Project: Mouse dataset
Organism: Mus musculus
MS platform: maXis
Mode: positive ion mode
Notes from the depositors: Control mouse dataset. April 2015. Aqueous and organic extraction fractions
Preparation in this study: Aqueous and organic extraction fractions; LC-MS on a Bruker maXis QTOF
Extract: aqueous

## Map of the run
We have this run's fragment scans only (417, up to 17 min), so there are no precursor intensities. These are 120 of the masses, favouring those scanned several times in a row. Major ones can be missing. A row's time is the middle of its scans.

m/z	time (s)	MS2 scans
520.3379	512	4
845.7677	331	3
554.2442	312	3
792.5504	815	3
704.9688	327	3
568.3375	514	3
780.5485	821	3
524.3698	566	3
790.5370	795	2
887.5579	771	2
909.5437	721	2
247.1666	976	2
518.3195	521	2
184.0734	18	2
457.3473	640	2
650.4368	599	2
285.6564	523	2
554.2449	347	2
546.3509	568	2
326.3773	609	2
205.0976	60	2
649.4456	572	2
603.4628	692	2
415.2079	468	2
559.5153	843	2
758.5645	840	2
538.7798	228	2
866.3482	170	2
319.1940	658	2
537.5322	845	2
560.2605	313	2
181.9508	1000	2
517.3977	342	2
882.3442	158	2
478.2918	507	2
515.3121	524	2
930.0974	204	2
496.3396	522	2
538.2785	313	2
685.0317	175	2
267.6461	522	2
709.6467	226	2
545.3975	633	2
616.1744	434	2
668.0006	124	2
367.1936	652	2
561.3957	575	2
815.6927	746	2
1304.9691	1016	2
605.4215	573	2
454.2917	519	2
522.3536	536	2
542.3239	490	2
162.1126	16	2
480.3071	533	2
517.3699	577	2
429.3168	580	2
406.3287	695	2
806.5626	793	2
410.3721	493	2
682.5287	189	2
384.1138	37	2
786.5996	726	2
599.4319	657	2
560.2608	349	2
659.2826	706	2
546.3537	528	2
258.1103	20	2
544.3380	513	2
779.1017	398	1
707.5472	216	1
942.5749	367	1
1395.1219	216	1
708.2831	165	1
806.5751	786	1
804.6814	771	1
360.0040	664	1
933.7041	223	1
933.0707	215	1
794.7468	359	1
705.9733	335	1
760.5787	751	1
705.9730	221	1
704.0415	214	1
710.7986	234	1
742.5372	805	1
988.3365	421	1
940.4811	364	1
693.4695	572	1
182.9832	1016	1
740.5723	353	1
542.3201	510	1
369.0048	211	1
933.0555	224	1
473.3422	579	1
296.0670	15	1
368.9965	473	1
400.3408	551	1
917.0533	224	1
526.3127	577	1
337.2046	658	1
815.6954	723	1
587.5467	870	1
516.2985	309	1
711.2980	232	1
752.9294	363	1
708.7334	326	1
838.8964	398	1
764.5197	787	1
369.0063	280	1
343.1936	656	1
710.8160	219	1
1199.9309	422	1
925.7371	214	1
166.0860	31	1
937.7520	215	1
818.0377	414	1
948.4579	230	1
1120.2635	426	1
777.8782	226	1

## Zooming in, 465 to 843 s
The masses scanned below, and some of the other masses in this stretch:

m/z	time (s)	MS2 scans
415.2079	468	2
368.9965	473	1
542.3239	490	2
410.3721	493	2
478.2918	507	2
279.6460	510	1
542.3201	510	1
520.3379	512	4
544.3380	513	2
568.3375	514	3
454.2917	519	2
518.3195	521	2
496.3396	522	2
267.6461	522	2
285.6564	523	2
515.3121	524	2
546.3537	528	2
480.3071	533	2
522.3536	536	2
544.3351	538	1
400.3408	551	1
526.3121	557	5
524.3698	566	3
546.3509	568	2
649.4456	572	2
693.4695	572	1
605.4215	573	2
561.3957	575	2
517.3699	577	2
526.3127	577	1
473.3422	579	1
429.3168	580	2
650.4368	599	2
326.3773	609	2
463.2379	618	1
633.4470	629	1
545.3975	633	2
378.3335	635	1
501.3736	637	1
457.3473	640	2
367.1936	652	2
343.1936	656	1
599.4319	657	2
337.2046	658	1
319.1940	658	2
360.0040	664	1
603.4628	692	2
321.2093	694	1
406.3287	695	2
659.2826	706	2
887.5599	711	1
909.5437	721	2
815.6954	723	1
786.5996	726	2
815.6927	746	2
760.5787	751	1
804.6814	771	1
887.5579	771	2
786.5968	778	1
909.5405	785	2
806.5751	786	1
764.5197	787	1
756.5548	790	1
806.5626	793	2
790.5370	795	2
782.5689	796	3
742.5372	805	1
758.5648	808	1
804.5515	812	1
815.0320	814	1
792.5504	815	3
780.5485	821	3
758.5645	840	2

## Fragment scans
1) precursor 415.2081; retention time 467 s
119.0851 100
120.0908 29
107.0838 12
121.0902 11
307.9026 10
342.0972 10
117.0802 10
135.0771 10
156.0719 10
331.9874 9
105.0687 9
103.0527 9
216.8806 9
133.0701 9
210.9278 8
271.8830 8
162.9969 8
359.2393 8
Tentative composition C22H32NaO6+. Estimated probability 0.53.
Assigned peaks:
- 135.0771: C7H12NaO+
- 119.0851: C9H11+
- 105.0687: C8H9+

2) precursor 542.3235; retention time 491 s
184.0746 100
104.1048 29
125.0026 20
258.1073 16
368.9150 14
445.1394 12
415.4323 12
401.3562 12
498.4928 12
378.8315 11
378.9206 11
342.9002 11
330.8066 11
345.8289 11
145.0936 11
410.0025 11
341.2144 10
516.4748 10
The ion is C28H49NO7P+. Much of the strong signal is not assigned to this ion.

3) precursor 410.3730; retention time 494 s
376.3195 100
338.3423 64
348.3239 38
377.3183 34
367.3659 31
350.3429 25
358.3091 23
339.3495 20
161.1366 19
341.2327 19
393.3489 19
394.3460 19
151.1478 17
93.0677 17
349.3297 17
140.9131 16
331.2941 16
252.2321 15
Precursor loses HNCO to 367.3659. Candidate ion formulas, none certain: C24H48N3O2+, score 0.87. Top candidate: [M+H]+ of C24H47N3O2. Under C24H48N3O2+: fragments: 393.3489 C24H45N2O2+, 367.3659 C23H47N2O+, 350.3429 C23H44NO+, 348.3239 C23H42NO+, 338.3423 C22H44NO+, 252.2321 C16H30NO+, 151.1478 C11H19+.

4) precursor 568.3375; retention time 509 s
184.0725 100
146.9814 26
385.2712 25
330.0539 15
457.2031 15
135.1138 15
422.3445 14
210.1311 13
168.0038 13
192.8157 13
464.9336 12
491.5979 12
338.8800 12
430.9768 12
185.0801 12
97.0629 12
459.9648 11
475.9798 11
Tentative composition C30H51NO7P+. Much of the strong signal is not assigned to this ion.

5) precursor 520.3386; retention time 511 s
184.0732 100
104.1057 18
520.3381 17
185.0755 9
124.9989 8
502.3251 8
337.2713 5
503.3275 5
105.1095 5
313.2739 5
Ion C26H51NO7P+, likely [M+H]+ of C26H50NO7P; structure open. Estimated probability 0.96. Likely class: Glycerophospholipids.
Assigned peaks:
- 520.3381: C26H51NO7P+ precursor
- 502.3251: C26H49NO6P+
- 337.2713: C21H37O3+
- 313.2739: C19H37O3+
- 184.0732: C5H15NO4P+
- 124.9989: C2H6O4P+
- 104.1057: C5H14NO+

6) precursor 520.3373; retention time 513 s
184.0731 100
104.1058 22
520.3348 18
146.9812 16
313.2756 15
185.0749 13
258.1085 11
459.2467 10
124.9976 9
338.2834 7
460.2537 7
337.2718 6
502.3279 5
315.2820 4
A weak lead: LPC 18:2, C26H50NO7P, [M+H]+. Estimated probability 0.52.
Assigned peaks:
- 520.3348: C26H51NO7P+ precursor
- 502.3279: C26H49NO6P+
- 337.2718: C21H37O3+
- 258.1085: C8H21NO6P+
- 184.0731: C5H15NO4P+
- 104.1058: C5H14NO+

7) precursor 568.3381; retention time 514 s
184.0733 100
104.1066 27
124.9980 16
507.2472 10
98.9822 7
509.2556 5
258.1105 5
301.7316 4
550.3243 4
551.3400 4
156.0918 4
Likely the lipid LPC 22:6 (C30H50NO7P, [M+H]+). Estimated probability 0.74.
Assigned peaks:
- 550.3243: C30H49NO6P+
- 184.0733: C5H15NO4P+
- 104.1066: C5H14NO+

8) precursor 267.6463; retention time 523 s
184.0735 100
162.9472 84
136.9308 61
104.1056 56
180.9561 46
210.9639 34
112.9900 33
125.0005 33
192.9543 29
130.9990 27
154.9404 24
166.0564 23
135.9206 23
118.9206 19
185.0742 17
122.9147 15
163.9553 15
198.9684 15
Reads as inorganic or metal-containing ion. This scan alone may not settle the call. Estimated probability 0.70.

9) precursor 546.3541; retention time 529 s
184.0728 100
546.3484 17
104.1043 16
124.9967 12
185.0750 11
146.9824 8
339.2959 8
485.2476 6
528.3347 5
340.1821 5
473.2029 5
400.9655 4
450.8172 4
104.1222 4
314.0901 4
Ion C28H53NO7P+, likely [M+H]+ of C28H52NO7P; structure open. Estimated probability 0.85. Likely class: Glycerophospholipids.
Assigned peaks:
- 546.3484: C28H53NO7P+ precursor
- 184.0728: C5H15NO4P+
- 146.9824: C4H4O4P+

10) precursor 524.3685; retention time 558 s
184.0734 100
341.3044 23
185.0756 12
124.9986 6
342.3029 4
Lipid: LPC 18:0 (C26H54NO7P, [M+H]+). The spectrum gives chain length, not branching or attachment site.
Assigned peaks:
- 341.3044: C21H41O3+
- 184.0734: C5H15NO4P+
- 124.9986: C2H6O4P+

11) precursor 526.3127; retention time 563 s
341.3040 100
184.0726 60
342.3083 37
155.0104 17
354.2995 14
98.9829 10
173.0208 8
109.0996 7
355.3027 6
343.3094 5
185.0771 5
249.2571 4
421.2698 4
A weak lead: LPS 18:0, C24H48NO9P, [M+H]+. Estimated probability 0.56.
Assigned peaks:
- 421.2698: C21H42O6P+
- 354.2995: C21H40NO3+
- 341.3040: C21H41O3+
- 249.2571: C18H33+
- 184.0726: C5H15NO4P+
- 173.0208: C3H10O6P+
- 155.0104: C3H8O5P+
- 109.0996: C8H13+
- 98.9829: H4O4P+

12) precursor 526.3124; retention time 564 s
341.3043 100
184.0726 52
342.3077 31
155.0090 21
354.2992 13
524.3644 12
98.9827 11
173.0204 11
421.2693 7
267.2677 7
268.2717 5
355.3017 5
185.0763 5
A weak lead: LPS 18:0, C24H48NO9P, [M+H]+. Estimated probability 0.56.
Assigned peaks:
- 421.2693: C21H42O6P+
- 354.2992: C21H40NO3+
- 341.3043: C21H41O3+
- 267.2677: C18H35O+
- 184.0726: C5H15NO4P+
- 173.0204: C3H10O6P+
- 155.0090: C3H8O5P+
- 98.9827: H4O4P+

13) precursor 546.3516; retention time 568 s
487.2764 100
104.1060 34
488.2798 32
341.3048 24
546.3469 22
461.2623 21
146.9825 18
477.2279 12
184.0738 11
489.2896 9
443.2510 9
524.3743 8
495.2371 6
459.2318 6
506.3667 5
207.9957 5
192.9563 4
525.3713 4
Comes out with scan 10, and together they fit one molecule, C26H54NO7P, as [M+H]+ there and [M+Na]+ here. A weak lead: LPC 18:0, C26H54NO7P, [M+Na]+. Estimated probability 0.68.
Assigned peaks:
- 546.3469: C26H54NNaO7P+ precursor
- 487.2764: C23H45NaO7P+
- 461.2623: C21H43NaO7P+
- 443.2510: C21H41NaO6P+
- 341.3048: C21H41O3+
- 104.1060: C5H14NO+

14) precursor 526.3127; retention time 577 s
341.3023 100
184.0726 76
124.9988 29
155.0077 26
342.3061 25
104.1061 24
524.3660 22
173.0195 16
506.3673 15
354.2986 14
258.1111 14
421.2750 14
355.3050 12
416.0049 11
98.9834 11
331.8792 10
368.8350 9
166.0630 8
A weak lead: LPS 18:0, C24H48NO9P, [M+H]+. Estimated probability 0.53.
Assigned peaks:
- 354.2986: C21H40NO3+
- 341.3023: C21H41O3+
- 184.0726: C5H15NO4P+
- 173.0195: C3H10O6P+
- 166.0630: C5H13NO3P+
- 124.9988: C2H6O4P+
- 104.1061: C5H14NO+
- 98.9834: H4O4P+

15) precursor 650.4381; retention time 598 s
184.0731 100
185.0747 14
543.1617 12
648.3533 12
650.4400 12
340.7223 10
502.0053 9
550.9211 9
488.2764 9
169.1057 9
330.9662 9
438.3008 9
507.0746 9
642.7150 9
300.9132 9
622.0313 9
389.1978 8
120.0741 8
Likely the lipid PC 25:1;O (C33H64NO9P, [M+H]+). Estimated probability 0.74.
Assigned peaks:
- 650.4400: C33H65NO9P+ precursor
- 184.0731: C5H15NO4P+

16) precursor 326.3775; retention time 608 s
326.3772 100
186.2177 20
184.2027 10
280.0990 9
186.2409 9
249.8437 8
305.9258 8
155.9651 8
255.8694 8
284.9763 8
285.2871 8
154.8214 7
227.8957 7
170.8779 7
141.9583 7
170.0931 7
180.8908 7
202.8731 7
Tentative composition C22H48N+.

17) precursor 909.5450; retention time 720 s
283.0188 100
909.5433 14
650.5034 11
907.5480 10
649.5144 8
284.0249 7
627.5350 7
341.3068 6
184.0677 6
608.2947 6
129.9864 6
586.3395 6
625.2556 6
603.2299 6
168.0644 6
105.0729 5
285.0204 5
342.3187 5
Likely the lipid PI 38:4 (C47H83O13P, [M+Na]+). Estimated probability 0.74.

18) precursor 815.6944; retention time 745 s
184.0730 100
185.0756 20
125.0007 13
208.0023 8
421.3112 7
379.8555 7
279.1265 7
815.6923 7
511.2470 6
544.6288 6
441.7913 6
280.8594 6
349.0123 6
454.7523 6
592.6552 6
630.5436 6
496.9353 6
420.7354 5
Level 3: SM 42:1;O2 | C47H95N2O6P | [M+H]+.
Assigned peaks:
- 815.6923: C47H96N2O6P+ precursor
- 421.3112: C29H41O2+
- 184.0730: C5H15NO4P+

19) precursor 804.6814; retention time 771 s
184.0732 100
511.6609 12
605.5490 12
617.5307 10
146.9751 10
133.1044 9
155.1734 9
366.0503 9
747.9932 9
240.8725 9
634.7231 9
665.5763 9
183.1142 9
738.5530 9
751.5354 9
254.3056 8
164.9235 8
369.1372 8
Level 3: PC O-38:0 | C46H94NO7P | [M+H]+.
Assigned peaks:
- 634.7231: C44H92N+
- 184.0732: C5H15NO4P+
- 183.1142: C7H20O3P+

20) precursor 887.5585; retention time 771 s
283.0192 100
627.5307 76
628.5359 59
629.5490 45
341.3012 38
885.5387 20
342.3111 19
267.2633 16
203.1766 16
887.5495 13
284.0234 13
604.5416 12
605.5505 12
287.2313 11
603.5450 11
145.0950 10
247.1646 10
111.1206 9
Ion C45H85NaO13P+, likely [M+Na]+ of C45H85O13P; structure open. Estimated probability 0.74.
Assigned peaks:
- 887.5495: C45H85NaO13P+ precursor
- 341.3012: C21H41O3+
- 287.2313: C18H32NaO+
- 247.1646: C14H24NaO2+

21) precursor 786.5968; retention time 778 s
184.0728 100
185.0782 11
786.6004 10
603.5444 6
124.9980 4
Fragments are those of a phosphatidylcholine. Mass fits PC 36:2, C44H84NO8P, as [M+H]+.
Assigned peaks:
- 786.6004: C44H85NO8P+ precursor
- 184.0728: C5H15NO4P+

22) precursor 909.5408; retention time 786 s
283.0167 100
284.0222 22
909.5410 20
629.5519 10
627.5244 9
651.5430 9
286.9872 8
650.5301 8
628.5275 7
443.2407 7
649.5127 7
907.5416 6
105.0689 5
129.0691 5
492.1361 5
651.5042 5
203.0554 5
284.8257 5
Ion C47H83NaO13P+, likely [M+Na]+ of C47H83O13P; structure open. Estimated probability 0.74.
Assigned peaks:
- 909.5410: C47H83NaO13P+ precursor
- 629.5519: C41H73O4+
- 203.0554: C8H11O6+
- 129.0691: C10H9+
- 105.0689: C8H9+

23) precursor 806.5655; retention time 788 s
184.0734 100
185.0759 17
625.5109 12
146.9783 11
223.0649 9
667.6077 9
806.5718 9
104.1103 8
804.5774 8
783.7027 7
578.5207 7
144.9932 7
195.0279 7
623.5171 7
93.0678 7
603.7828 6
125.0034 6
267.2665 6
Likely the lipid PC 38:6 (C46H80NO8P, [M+H]+). Estimated probability 0.74.
Assigned peaks:
- 806.5718: C46H81NO8P+ precursor
- 578.5207: C33H73NO4P+
- 267.2665: C18H35O+
- 195.0279: C9H7O5+
- 184.0734: C5H15NO4P+

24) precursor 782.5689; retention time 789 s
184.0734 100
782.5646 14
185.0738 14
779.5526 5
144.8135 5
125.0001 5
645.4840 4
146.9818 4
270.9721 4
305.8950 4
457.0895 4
Ion C44H81NO8P+, likely [M+H]+ of C44H80NO8P; structure open. Estimated probability 0.92.
Assigned peaks:
- 782.5646: C44H81NO8P+ precursor
- 184.0734: C5H15NO4P+
- 125.0001: C2H6O4P+

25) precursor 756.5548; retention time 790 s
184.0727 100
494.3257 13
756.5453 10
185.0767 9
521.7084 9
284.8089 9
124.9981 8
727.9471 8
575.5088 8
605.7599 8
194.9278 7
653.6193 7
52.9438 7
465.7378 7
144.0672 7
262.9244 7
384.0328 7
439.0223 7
[M+H]+ of PC 34:3, C42H78NO8P (rule-based lipid annotation).
Assigned peaks:
- 756.5453: C42H79NO8P+ precursor
- 494.3257: C24H49NO7P+
- 184.0727: C5H15NO4P+

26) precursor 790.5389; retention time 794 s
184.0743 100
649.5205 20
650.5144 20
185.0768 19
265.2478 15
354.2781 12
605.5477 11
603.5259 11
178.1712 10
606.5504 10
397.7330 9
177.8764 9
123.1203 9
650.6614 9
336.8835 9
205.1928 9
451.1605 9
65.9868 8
Tentative composition C45H77NO8P+. Estimated probability 0.74. Likely class: Glycerophospholipids.
Assigned peaks:
- 649.5205: C43H69O4+
- 605.5477: C39H73O4+
- 205.1928: C15H25+

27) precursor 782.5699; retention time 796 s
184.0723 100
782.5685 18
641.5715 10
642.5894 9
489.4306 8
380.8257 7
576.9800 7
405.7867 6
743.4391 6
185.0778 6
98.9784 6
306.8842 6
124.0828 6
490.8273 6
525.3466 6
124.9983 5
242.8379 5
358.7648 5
Likely the lipid PC 36:4 (C44H80NO8P, [M+H]+). Estimated probability 0.74.
Assigned peaks:
- 782.5685: C44H81NO8P+ precursor
- 489.4306: C32H57O3+
- 184.0723: C5H15NO4P+
- 124.9983: C2H6O4P+

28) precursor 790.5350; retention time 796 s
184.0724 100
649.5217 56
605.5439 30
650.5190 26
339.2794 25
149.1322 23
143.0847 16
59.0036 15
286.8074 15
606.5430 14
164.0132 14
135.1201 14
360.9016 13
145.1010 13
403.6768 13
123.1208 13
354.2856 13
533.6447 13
Tentative composition C45H77NO8P+. Estimated probability 0.80.
Assigned peaks:
- 649.5217: C43H69O4+
- 606.5430: C38H72NO4+
- 184.0724: C5H15NO4P+
- 149.1322: C11H17+
- 145.1010: C11H13+
- 143.0847: C11H11+

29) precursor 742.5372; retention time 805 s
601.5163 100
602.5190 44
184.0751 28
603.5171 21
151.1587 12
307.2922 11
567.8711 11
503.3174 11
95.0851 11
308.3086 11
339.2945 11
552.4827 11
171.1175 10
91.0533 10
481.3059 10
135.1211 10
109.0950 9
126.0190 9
The ion is C41H77NO8P+. Estimated probability 0.99.
Assigned peaks:
- 601.5163: C39H69O4+
- 481.3059: C27H46O5P+
- 184.0751: C12H10NO+
- 171.1175: C13H15+
- 126.0190: C5H4NO3+
- 95.0851: C7H11+
- 91.0533: C7H7+

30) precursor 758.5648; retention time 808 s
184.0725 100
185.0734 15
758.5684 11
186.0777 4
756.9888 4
PC 34:2, C42H80NO8P, [M+H]+; phosphatidylcholine by its class-specific fragments.
Assigned peaks:
- 758.5684: C42H81NO8P+ precursor
- 184.0725: C5H15NO4P+

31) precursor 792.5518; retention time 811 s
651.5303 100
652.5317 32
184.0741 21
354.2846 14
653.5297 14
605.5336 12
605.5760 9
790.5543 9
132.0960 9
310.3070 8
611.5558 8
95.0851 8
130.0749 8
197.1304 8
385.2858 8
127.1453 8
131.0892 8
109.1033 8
The ion is C45H79NO8P+.

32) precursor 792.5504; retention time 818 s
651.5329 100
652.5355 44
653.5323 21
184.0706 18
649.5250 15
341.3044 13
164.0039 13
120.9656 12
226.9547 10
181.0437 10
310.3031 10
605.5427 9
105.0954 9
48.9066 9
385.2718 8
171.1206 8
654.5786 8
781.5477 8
The ion is C45H79NO8P+.

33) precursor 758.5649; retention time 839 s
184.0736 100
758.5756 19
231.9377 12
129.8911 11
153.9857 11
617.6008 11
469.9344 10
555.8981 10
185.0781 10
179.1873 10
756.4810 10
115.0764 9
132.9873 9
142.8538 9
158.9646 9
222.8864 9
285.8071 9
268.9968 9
Fragments are those of a phosphatidylcholine. Mass fits PC 34:2, C42H80NO8P, as [M+H]+.
Assigned peaks:
- 758.5756: C42H81NO8P+ precursor
- 184.0736: C5H15NO4P+

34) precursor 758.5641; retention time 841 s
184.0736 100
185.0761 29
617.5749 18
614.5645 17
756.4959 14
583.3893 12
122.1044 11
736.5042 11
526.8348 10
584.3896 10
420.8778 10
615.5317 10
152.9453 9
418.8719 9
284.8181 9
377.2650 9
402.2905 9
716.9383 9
[M+H]+ of PC 34:2, C42H80NO8P (rule-based lipid annotation).
Assigned peaks:
- 615.5317: C40H71O4+
- 614.5645: C37H77NO3P+
- 377.2650: C23H37O4+
- 184.0736: C5H15NO4P+

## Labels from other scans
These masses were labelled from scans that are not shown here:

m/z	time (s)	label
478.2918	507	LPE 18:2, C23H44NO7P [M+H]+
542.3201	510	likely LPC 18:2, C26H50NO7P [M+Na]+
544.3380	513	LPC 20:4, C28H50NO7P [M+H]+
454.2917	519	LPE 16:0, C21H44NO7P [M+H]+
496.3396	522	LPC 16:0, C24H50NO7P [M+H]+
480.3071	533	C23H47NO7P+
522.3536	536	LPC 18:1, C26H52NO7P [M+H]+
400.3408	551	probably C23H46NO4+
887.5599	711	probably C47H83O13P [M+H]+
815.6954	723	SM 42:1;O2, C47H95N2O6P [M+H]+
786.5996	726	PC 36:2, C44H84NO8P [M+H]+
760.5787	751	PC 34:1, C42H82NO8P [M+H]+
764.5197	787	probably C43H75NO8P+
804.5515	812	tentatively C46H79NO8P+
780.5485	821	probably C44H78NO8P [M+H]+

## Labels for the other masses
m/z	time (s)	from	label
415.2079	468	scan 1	tentatively C22H32NaO6+
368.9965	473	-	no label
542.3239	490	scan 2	probably C28H49NO7P+ (the spectrum may be mixed)
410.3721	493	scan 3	no label
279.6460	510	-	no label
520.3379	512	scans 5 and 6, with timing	probably [M+H]+ of the molecule that gives 542.3201 (likely LPC 18:2)
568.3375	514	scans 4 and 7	likely LPC 22:6, C30H50NO7P [M+H]+
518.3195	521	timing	probably [M+Na]+ of the molecule that gives 496.3396 (LPC 16:0)
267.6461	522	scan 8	probably an inorganic or metal-containing ion
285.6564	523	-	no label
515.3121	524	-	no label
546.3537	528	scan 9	probably C28H52NO7P [M+H]+
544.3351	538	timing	probably [M+Na]+ of the molecule that gives 522.3536 (LPC 18:1)
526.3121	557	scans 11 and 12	tentatively LPS 18:0, C24H48NO9P [M+H]+
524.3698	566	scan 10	LPC 18:0, C26H54NO7P [M+H]+
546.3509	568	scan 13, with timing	probably [M+Na]+ of the molecule that gives 524.3698 (LPC 18:0)
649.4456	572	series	likely a PEG-type polymer or detergent, one of a series 44.026 Da apart in neutral mass
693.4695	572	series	likely a PEG-type polymer or detergent, one of a series 44.026 Da apart in neutral mass
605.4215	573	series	likely a PEG-type polymer or detergent, one of a series 44.026 Da apart in neutral mass
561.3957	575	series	likely a PEG-type polymer or detergent, one of a series 44.026 Da apart in neutral mass
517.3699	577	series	likely a PEG-type polymer or detergent, one of a series 44.026 Da apart in neutral mass
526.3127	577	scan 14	tentatively LPS 18:0, C24H48NO9P [M+H]+
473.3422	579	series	likely a PEG-type polymer or detergent, one of a series 44.026 Da apart in neutral mass
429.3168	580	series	likely a PEG-type polymer or detergent, one of a series 44.026 Da apart in neutral mass
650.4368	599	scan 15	likely PC 25:1;O, C33H64NO9P [M+H]+
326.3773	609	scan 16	tentatively C22H48N+
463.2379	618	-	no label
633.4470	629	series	likely a PEG-type polymer or detergent, one of a series 44.026 Da apart in neutral mass
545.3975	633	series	likely a PEG-type polymer or detergent, one of a series 44.026 Da apart in neutral mass
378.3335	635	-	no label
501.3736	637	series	likely a PEG-type polymer or detergent, one of a series 44.026 Da apart in neutral mass
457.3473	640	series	likely a PEG-type polymer or detergent, one of a series 44.026 Da apart in neutral mass
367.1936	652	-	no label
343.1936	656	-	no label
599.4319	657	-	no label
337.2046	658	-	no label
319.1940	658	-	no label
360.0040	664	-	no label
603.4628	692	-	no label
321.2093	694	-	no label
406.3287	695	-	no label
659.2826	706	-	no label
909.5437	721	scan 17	likely PI 38:4, C47H83O13P [M+Na]+
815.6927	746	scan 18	SM 42:1;O2, C47H95N2O6P [M+H]+
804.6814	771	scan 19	PC O-38:0, C46H94NO7P [M+H]+
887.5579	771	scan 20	probably C45H85O13P [M+Na]+
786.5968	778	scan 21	PC 36:2, C44H84NO8P [M+H]+
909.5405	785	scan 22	probably C47H83O13P [M+Na]+
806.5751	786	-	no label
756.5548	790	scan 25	PC 34:3, C42H78NO8P [M+H]+
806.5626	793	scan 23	likely PC 38:6, C46H80NO8P [M+H]+
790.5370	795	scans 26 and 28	tentatively C45H77NO8P+
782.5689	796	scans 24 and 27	likely PC 36:4, C44H80NO8P [M+H]+
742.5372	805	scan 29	C41H77NO8P+
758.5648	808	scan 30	PC 34:2, C42H80NO8P [M+H]+
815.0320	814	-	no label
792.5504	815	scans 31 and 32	probably C45H79NO8P+
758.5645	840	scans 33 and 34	PC 34:2, C42H80NO8P [M+H]+

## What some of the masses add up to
- At 510 s, 2 masses probably come from one molecule, likely LPC 18:2 (C26H50NO7P): 542.3201 [M+Na]+ and 520.3379 [M+H]+.
- At 522 s, 2 masses probably come from one molecule, LPC 16:0 (C24H50NO7P): 496.3396 [M+H]+ and 518.3195 [M+Na]+.
- At 536 s, 2 masses probably come from one molecule, LPC 18:1 (C26H52NO7P): 522.3536 [M+H]+ and 544.3351 [M+Na]+.
- At 566 s, 2 masses probably come from one molecule, LPC 18:0 (C26H54NO7P): 524.3698 [M+H]+ and 546.3509 [M+Na]+.